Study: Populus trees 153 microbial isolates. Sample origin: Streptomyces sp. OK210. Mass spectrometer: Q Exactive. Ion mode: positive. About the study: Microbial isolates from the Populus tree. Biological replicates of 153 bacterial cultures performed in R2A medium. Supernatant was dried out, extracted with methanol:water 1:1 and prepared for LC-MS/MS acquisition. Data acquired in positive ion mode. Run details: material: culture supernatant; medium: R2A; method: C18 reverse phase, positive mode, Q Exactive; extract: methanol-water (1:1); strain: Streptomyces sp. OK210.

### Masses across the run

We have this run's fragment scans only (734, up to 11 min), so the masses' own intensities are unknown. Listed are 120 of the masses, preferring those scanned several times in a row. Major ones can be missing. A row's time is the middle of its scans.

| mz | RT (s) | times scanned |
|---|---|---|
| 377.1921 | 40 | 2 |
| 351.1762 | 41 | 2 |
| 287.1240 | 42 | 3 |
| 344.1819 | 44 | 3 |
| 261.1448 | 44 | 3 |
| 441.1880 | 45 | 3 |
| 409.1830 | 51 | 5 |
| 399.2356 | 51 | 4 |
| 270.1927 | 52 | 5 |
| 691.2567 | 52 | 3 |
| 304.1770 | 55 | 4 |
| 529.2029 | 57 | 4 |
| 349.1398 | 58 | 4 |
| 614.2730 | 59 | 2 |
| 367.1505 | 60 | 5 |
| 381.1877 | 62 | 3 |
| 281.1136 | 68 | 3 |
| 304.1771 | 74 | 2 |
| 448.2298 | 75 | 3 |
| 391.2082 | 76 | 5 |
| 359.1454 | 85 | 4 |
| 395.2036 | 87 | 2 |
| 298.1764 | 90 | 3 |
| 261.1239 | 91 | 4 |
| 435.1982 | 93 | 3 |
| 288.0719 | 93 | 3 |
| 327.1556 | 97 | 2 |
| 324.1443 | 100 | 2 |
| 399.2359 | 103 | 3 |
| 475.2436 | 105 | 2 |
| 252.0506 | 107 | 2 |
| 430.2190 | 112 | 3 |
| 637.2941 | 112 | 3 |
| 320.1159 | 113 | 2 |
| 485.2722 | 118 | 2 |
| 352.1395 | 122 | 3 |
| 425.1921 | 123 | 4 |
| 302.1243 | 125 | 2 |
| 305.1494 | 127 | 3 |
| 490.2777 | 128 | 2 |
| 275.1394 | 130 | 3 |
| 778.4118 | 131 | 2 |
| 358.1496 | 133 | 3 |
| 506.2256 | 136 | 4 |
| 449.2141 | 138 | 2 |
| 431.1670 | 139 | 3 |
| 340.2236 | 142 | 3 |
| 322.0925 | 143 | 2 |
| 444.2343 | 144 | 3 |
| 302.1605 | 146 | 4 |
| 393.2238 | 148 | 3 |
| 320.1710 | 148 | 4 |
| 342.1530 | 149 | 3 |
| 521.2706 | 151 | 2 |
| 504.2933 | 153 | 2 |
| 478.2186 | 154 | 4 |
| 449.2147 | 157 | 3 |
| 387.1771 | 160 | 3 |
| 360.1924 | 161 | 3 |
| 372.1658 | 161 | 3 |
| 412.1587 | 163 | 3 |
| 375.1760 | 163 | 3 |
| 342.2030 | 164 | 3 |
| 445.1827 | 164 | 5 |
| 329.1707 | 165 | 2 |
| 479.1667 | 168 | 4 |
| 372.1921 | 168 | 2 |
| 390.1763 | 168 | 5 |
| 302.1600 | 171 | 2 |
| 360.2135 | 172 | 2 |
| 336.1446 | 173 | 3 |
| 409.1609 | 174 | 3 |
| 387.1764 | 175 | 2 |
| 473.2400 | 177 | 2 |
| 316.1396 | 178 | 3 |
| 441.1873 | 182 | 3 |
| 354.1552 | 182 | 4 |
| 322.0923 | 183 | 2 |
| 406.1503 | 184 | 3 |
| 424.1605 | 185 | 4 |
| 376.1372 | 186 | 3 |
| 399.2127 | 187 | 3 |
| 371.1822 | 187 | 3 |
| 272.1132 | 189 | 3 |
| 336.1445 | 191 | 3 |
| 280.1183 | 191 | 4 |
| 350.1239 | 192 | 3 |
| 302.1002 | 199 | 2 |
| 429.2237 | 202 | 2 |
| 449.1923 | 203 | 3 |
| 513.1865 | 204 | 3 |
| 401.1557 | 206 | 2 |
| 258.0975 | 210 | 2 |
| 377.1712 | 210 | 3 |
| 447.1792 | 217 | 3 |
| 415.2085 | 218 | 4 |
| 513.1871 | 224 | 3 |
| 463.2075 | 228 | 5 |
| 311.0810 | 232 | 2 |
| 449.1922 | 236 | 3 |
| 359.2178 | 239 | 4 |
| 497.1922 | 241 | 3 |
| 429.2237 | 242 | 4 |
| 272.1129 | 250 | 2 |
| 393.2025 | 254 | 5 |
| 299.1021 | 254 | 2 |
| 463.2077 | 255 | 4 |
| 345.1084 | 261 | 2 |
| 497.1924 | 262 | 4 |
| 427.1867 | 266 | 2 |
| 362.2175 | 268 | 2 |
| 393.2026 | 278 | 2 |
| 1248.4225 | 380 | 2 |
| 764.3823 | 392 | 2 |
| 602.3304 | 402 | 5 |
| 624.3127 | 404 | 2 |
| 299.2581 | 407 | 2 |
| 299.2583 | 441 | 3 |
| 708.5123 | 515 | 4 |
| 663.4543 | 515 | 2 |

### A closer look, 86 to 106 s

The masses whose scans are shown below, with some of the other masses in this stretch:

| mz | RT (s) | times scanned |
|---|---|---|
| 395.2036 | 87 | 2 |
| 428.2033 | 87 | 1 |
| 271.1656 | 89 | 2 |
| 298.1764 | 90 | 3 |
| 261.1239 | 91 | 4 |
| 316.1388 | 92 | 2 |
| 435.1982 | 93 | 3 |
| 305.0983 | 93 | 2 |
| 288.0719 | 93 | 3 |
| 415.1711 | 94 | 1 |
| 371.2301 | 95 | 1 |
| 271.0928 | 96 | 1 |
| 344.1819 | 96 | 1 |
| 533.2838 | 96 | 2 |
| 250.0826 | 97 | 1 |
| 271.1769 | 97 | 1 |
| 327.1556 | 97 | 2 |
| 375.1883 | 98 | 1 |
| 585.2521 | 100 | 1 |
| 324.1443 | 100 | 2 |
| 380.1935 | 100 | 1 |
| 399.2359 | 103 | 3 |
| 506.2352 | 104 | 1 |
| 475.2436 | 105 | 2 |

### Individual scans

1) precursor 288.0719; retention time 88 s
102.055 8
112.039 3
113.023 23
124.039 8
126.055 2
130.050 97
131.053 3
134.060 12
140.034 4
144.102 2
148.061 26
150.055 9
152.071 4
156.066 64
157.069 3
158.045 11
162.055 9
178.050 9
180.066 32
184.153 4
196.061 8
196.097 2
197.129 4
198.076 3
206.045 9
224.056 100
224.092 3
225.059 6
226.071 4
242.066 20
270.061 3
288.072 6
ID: Ion formula C11H14NO8+; adduct and structure open. (p = 1.00). Likely class: Carboxylic acids and derivatives.
Peak assignments: 102.055 C4H8NO2+ | 113.023 C5H5O3+ | 124.039 C6H6NO2+ | 130.050 C5H8NO3+ | 134.060 C8H8NO+ | 148.061 C5H10NO4+ | 150.055 C8H8NO2+ | 152.071 C8H10NO2+ | 156.066 C7H10NO3+ | 158.045 C6H8NO4+ | 162.055 C9H8NO2+ | 178.050 C9H8NO3+ | 180.066 C9H10NO3+ | 196.061 C9H10NO4+ (C2H4O4 lost) | 206.045 C10H8NO4+ | 224.056 C10H10NO5+ (CH2O2 + H2O lost) | 226.071 C10H12NO5+ (CH2O3 lost) | 242.066 C10H12NO6+ (CH2O2 lost) | 288.072 C11H14NO8+ precursor

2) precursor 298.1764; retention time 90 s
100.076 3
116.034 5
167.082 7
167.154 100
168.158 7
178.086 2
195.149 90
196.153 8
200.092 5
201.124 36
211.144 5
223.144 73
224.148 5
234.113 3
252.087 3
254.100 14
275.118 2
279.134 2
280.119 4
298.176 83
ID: Best ion formula, uncertain: C14H24N3O4+. (p = 0.52).
Peak assignments: 116.034 C4H6NO3+ | 167.082 C8H11N2O2+ | 167.154 C10H19N2+ | 195.149 C11H19N2O+ | 200.092 C9H14NO4+ (C5H10N2 lost) | 201.124 C9H17N2O3+ (C5H7NO lost) | 211.144 C11H19N2O2+ (C3H5NO2 lost) | 223.144 C12H19N2O2+ (C2H5NO2 lost) | 298.176 C14H24N3O4+ precursor

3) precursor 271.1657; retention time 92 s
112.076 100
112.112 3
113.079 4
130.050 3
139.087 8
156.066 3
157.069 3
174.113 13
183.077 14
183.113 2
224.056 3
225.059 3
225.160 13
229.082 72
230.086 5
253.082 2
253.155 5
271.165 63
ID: Ion C13H23N2O4+, likely [M+H]+ of C13H22N2O4; structure open. (p = 0.98).
Peak assignments: 112.076 C6H10NO+ | 139.087 C7H11N2O+ | 174.113 C8H16NO3+ (C5H7NO lost) | 183.077 C8H11N2O3+ (C5H12O lost) | 225.160 C12H21N2O2+ (CH2O2 lost) | 253.155 C13H21N2O3+ (H2O lost) | 271.165 C13H23N2O4+ precursor

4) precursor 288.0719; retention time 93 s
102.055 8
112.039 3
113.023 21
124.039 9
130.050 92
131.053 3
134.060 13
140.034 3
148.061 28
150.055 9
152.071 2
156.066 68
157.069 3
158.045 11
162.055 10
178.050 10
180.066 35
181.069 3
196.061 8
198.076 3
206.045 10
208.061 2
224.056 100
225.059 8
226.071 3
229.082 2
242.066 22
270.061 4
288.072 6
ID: Ion formula C11H14NO8+; adduct and structure open. (p = 1.00).
Peak assignments: 102.055 C4H8NO2+ | 113.023 C5H5O3+ | 124.039 C6H6NO2+ | 130.050 C5H8NO3+ | 134.060 C8H8NO+ | 148.061 C5H10NO4+ | 150.055 C8H8NO2+ | 156.066 C7H10NO3+ | 158.045 C6H8NO4+ | 162.055 C9H8NO2+ | 178.050 C9H8NO3+ | 180.066 C9H10NO3+ | 196.061 C9H10NO4+ (C2H4O4 lost) | 206.045 C10H8NO4+ | 224.056 C10H10NO5+ (CH2O2 + H2O lost) | 242.066 C10H12NO6+ (CH2O2 lost) | 270.061 C11H12NO7+ (H2O lost) | 288.072 C11H14NO8+ precursor

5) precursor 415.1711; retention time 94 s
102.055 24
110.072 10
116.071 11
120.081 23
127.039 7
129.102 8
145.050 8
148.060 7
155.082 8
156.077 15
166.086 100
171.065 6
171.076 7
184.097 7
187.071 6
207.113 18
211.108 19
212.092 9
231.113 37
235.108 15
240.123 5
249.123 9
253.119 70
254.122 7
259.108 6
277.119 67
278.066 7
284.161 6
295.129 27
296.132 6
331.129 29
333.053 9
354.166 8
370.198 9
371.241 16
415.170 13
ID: Ion C18H27N2O9+, likely [M+H]+ of C18H26N2O9; structure open. (p = 0.94). Likely class: Carboxylic acids and derivatives.
Peak assignments: 102.055 C4H8NO2+ | 116.071 C5H10NO2+ | 120.081 C8H10N+ | 127.039 C6H7O3+ | 129.102 C6H13N2O+ | 145.050 C6H9O4+ | 148.060 C5H10NO4+ | 155.082 C7H11N2O2+ | 166.086 C9H12NO2+ | 171.065 C8H11O4+ | 171.076 C7H11N2O3+ | 184.097 C9H14NO3+ | 187.071 C7H11N2O4+ | 207.113 C11H15N2O2+ | 211.108 C10H15N2O3+ | 212.092 C10H14NO4+ | 231.113 C13H15N2O2+ | 235.108 C12H15N2O3+ | 240.123 C12H18NO4+ | 249.123 C13H17N2O3+ | 253.119 C12H17N2O4+ | 277.119 C14H17N2O4+ | 295.129 C14H19N2O5+ | 331.129 C17H19N2O5+ | 415.170 C18H27N2O9+ precursor

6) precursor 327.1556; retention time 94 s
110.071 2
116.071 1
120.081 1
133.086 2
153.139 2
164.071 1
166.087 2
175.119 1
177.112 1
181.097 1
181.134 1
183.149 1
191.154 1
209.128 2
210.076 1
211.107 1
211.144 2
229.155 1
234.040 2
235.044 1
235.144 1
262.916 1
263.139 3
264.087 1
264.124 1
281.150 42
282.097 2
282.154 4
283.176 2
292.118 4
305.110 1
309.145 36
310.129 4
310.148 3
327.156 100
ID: Ion formula C15H23N2O6+; adduct and structure open. (p = 0.99).
Peak assignments: 133.086 C6H13O3+ | 166.087 C9H12NO2+ | 209.128 C11H17N2O2+ | 263.139 C14H19N2O3+ (CH2O2 + H2O lost) | 281.150 C14H21N2O4+ (CH2O2 lost) | 282.097 C13H16NO6+ (C2H7N lost) | 292.118 C15H18NO5+ (H2O + NH3 lost) | 309.145 C15H21N2O5+ (H2O lost) | 310.129 C15H20NO6+ (NH3 lost) | 327.156 C15H23N2O6+ precursor

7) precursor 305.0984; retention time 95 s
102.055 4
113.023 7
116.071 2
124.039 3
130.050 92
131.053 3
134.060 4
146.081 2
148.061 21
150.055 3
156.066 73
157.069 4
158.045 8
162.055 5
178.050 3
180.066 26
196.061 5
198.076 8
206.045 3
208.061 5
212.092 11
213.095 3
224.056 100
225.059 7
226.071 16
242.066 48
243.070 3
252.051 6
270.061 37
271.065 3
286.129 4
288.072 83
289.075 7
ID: Ion C11H17N2O8+, likely [M+NH4]+ of C11H13NO8; structure open. (p = 0.94). Likely class: Carboxylic acids and derivatives.
Peak assignments: 113.023 C5H5O3+ | 130.050 C5H8NO3+ | 148.061 C5H10NO4+ | 156.066 C7H10NO3+ | 158.045 C6H8NO4+ | 162.055 C9H8NO2+ | 180.066 C9H10NO3+ | 196.061 C9H10NO4+ | 198.076 C9H12NO4+ | 208.061 C10H10NO4+ | 212.092 C10H14NO4+ (CH3NO4 lost) | 224.056 C10H10NO5+ | 226.071 C10H12NO5+ (CH5NO3 lost) | 242.066 C10H12NO6+ (CH5NO2 lost) | 252.051 C11H10NO6+ (2 H2O + NH3 lost) | 270.061 C11H12NO7+ (H2O + NH3 lost) | 288.072 C11H14NO8+ (NH3 lost)

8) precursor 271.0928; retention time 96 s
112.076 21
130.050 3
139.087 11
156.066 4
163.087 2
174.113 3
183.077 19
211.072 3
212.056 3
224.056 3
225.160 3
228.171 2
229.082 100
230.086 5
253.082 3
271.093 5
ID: Ion C11H15N2O6+, likely [M+H]+ of C11H14N2O6; structure open. (p = 0.89). Likely class: Carboxylic acids and derivatives.
Peak assignments: 112.076 C6H10NO+ | 139.087 C7H11N2O+ | 183.077 C8H11N2O3+ (C3H4O3 lost) | 229.082 C9H13N2O5+ (C2H2O lost) | 271.093 C11H15N2O6+ precursor

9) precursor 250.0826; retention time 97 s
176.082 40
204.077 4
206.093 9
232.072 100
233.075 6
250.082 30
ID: Ion C11H12N3O4+, likely [M+H]+ of C11H11N3O4; structure open. (p = 0.95).
Peak assignments: 176.082 C9H10N3O+ (C2H2O3 lost) | 206.093 C10H12N3O2+ (CO2 lost) | 232.072 C11H10N3O3+ (H2O lost) | 250.082 C11H12N3O4+ precursor

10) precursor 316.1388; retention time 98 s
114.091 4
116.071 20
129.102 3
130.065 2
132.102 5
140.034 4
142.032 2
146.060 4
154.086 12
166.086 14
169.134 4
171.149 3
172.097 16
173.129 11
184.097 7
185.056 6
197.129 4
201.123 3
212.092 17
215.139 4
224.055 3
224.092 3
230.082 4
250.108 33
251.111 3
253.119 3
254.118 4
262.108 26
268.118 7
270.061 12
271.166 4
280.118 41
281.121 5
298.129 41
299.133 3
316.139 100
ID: Best ion formula, uncertain: C14H22NO7+. (p = 0.52).
Peak assignments: 114.091 C6H12NO+ | 116.071 C5H10NO2+ | 130.065 C9H8N+ | 132.102 C6H14NO2+ | 140.034 C6H6NO3+ | 146.060 C9H8NO+ | 154.086 C8H12NO2+ | 166.086 C9H12NO2+ | 172.097 C8H14NO3+ | 184.097 C9H14NO3+ | 212.092 C10H14NO4+ | 224.092 C11H14NO4+ (C3H8O3 lost) | 230.082 C13H12NO3+ | 250.108 C13H16NO4+ | 262.108 C14H16NO4+ (3 H2O lost) | 268.118 C13H18NO5+ (CH4O2 lost) | 280.118 C14H18NO5+ (2 H2O lost) | 298.129 C14H20NO6+ (H2O lost) | 316.139 C14H22NO7+ precursor

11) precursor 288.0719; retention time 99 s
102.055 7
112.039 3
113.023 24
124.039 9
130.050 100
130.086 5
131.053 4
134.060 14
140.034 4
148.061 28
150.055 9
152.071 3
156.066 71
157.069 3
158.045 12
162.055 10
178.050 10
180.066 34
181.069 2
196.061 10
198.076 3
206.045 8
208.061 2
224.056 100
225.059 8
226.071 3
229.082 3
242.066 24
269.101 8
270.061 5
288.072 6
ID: Comes out with scan 7, and the two masses fit one molecule, C11H13NO8, as [M+NH4]+ there and [M+H]+ here. That would make the ion C11H14NO8+.
Peak assignments: 102.055 C4H8NO2+ | 113.023 C5H5O3+ | 124.039 C6H6NO2+ | 130.050 C5H8NO3+ | 134.060 C8H8NO+ | 148.061 C5H10NO4+ | 150.055 C8H8NO2+ | 156.066 C7H10NO3+ | 158.045 C6H8NO4+ | 162.055 C9H8NO2+ | 178.050 C9H8NO3+ | 180.066 C9H10NO3+ | 196.061 C9H10NO4+ (C2H4O4 lost) | 206.045 C10H8NO4+ | 224.056 C10H10NO5+ (CH2O2 + H2O lost) | 242.066 C10H12NO6+ (CH2O2 lost) | 270.061 C11H12NO7+ (H2O lost) | 288.072 C11H14NO8+ precursor

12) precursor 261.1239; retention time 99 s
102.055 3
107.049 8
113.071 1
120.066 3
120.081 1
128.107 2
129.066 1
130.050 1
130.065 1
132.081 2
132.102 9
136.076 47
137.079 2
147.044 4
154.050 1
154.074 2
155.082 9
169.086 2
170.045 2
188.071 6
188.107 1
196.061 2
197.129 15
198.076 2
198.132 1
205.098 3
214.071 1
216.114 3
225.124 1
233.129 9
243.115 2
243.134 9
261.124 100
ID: Ion formula C14H17N2O3+; adduct and structure open. (p = 1.00).
Peak assignments: 102.055 C4H8NO2+ | 107.049 C7H7O+ | 120.066 C4H10NO3+ | 132.081 C9H10N+ | 136.076 C8H10NO+ | 147.044 C9H7O2+ | 155.082 C7H11N2O2+ | 169.086 C9H13O3+ (C5H4N2 lost) | 188.071 C11H10NO2+ (C3H7NO lost) | 205.098 C11H13N2O2+ (C3H4O lost) | 233.129 C13H17N2O2+ (CO lost) | 261.124 C14H17N2O3+ precursor

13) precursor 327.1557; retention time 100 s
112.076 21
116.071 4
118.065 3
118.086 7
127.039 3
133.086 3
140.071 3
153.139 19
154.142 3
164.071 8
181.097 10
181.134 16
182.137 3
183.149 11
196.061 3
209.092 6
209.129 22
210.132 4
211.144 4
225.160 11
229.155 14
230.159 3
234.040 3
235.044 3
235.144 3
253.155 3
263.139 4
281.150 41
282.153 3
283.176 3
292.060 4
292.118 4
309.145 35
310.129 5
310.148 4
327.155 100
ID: Ion C15H23N2O6+, likely [M+H]+ of C15H22N2O6; structure open. (p = 0.72).
Peak assignments: 112.076 C6H10NO+ | 116.071 C5H10NO2+ | 118.065 C8H8N+ | 118.086 C5H12NO2+ | 127.039 C6H7O3+ | 133.086 C6H13O3+ | 140.071 C7H10NO2+ | 153.139 C9H17N2+ | 164.071 C9H10NO2+ | 181.097 C9H13N2O2+ | 181.134 C10H17N2O+ | 183.149 C10H19N2O+ | 196.061 C9H10NO4+ | 209.092 C10H13N2O3+ | 209.129 C11H17N2O2+ | 211.144 C11H19N2O2+ | 225.160 C12H21N2O2+ | 229.155 C11H21N2O3+ (C4H2O3 lost) | 235.144 C13H19N2O2+ (C2H4O4 lost) | 253.155 C13H21N2O3+ (C2H2O3 lost) | 263.139 C14H19N2O3+ (CH2O2 + H2O lost) | 281.150 C14H21N2O4+ (CH2O2 lost) | 292.118 C15H18NO5+ (H2O + NH3 lost) | 309.145 C15H21N2O5+ (H2O lost) | 310.129 C15H20NO6+ (NH3 lost) | 327.155 C15H23N2O6+ precursor

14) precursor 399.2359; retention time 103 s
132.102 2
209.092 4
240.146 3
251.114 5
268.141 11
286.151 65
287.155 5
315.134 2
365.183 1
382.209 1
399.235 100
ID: Ion C17H31N6O5+, likely [M+H]+ of C17H30N6O5; structure open. (p = 0.97).
Peak assignments: 209.092 C10H13N2O3+ | 240.146 C10H18N5O2+ | 251.114 C11H15N4O3+ | 268.141 C11H18N5O3+ | 286.151 C11H20N5O4+ | 399.235 C17H31N6O5+ precursor

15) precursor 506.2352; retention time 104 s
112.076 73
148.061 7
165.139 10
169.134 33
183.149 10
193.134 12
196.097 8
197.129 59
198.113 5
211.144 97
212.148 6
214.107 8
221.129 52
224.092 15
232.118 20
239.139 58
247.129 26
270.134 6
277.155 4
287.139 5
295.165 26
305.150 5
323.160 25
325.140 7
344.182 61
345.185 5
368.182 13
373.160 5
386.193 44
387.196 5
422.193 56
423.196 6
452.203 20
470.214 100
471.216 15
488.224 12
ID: Ion C21H36N3O11+, likely [M+H]+ of C21H35N3O11; structure open. (p = 0.90).
Peak assignments: 112.076 C6H10NO+ | 148.061 C5H10NO4+ | 165.139 C10H17N2+ | 169.134 C9H17N2O+ | 183.149 C10H19N2O+ | 193.134 C11H17N2O+ | 196.097 C10H14NO3+ | 197.129 C10H17N2O2+ | 198.113 C10H16NO3+ | 211.144 C11H19N2O2+ | 214.107 C10H16NO4+ | 221.129 C12H17N2O2+ | 224.092 C11H14NO4+ | 232.118 C10H18NO5+ | 239.139 C12H19N2O3+ | 247.129 C10H19N2O5+ | 270.134 C13H20NO5+ | 277.155 C15H21N2O3+ | 295.165 C15H23N2O4+ | 323.160 C16H23N2O5+ | 325.140 C15H21N2O6+ | 344.182 C15H26N3O6+ | 368.182 C17H26N3O6+ | 373.160 C16H25N2O8+ | 386.193 C17H28N3O7+ | 422.193 C20H28N3O7+ | 452.203 C21H30N3O8+ (3 H2O lost) | 470.214 C21H32N3O9+ (2 H2O lost) | 488.224 C21H34N3O10+ (H2O lost)

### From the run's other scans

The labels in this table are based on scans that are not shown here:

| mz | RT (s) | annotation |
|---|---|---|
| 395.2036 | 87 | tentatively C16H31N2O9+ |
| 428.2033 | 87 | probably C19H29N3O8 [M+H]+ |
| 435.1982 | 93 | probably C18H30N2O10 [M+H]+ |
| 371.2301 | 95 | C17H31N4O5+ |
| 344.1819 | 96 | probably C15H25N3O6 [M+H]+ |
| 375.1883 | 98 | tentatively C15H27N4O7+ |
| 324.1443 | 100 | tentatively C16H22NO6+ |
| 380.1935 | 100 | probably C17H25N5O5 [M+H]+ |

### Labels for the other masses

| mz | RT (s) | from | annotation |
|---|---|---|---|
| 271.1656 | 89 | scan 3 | probably C13H22N2O4 [M+H]+ |
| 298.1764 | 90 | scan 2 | tentatively C14H24N3O4+ |
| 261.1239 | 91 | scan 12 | C14H17N2O3+ |
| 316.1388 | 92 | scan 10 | tentatively C14H22NO7+ |
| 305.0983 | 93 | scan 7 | probably C11H13NO8 [M+NH4]+ |
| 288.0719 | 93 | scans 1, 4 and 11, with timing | probably [M+H]+ of the molecule that gives 305.0983 (C11H13NO8) |
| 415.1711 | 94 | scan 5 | probably C18H26N2O9 [M+H]+ |
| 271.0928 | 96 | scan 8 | probably C11H14N2O6 [M+H]+ |
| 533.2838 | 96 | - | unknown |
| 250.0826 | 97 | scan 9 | probably C11H11N3O4 [M+H]+ |
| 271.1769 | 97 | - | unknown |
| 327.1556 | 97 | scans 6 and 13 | probably C15H22N2O6 [M+H]+ |
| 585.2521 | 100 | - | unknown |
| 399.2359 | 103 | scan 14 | probably C17H30N6O5 [M+H]+ |
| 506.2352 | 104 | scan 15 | probably C21H35N3O11 [M+H]+ |
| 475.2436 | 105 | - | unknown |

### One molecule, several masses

- At 93 s, 2 masses probably come from one molecule, C11H13NO8: 305.0983 [M+NH4]+ and 288.0719 [M+H]+.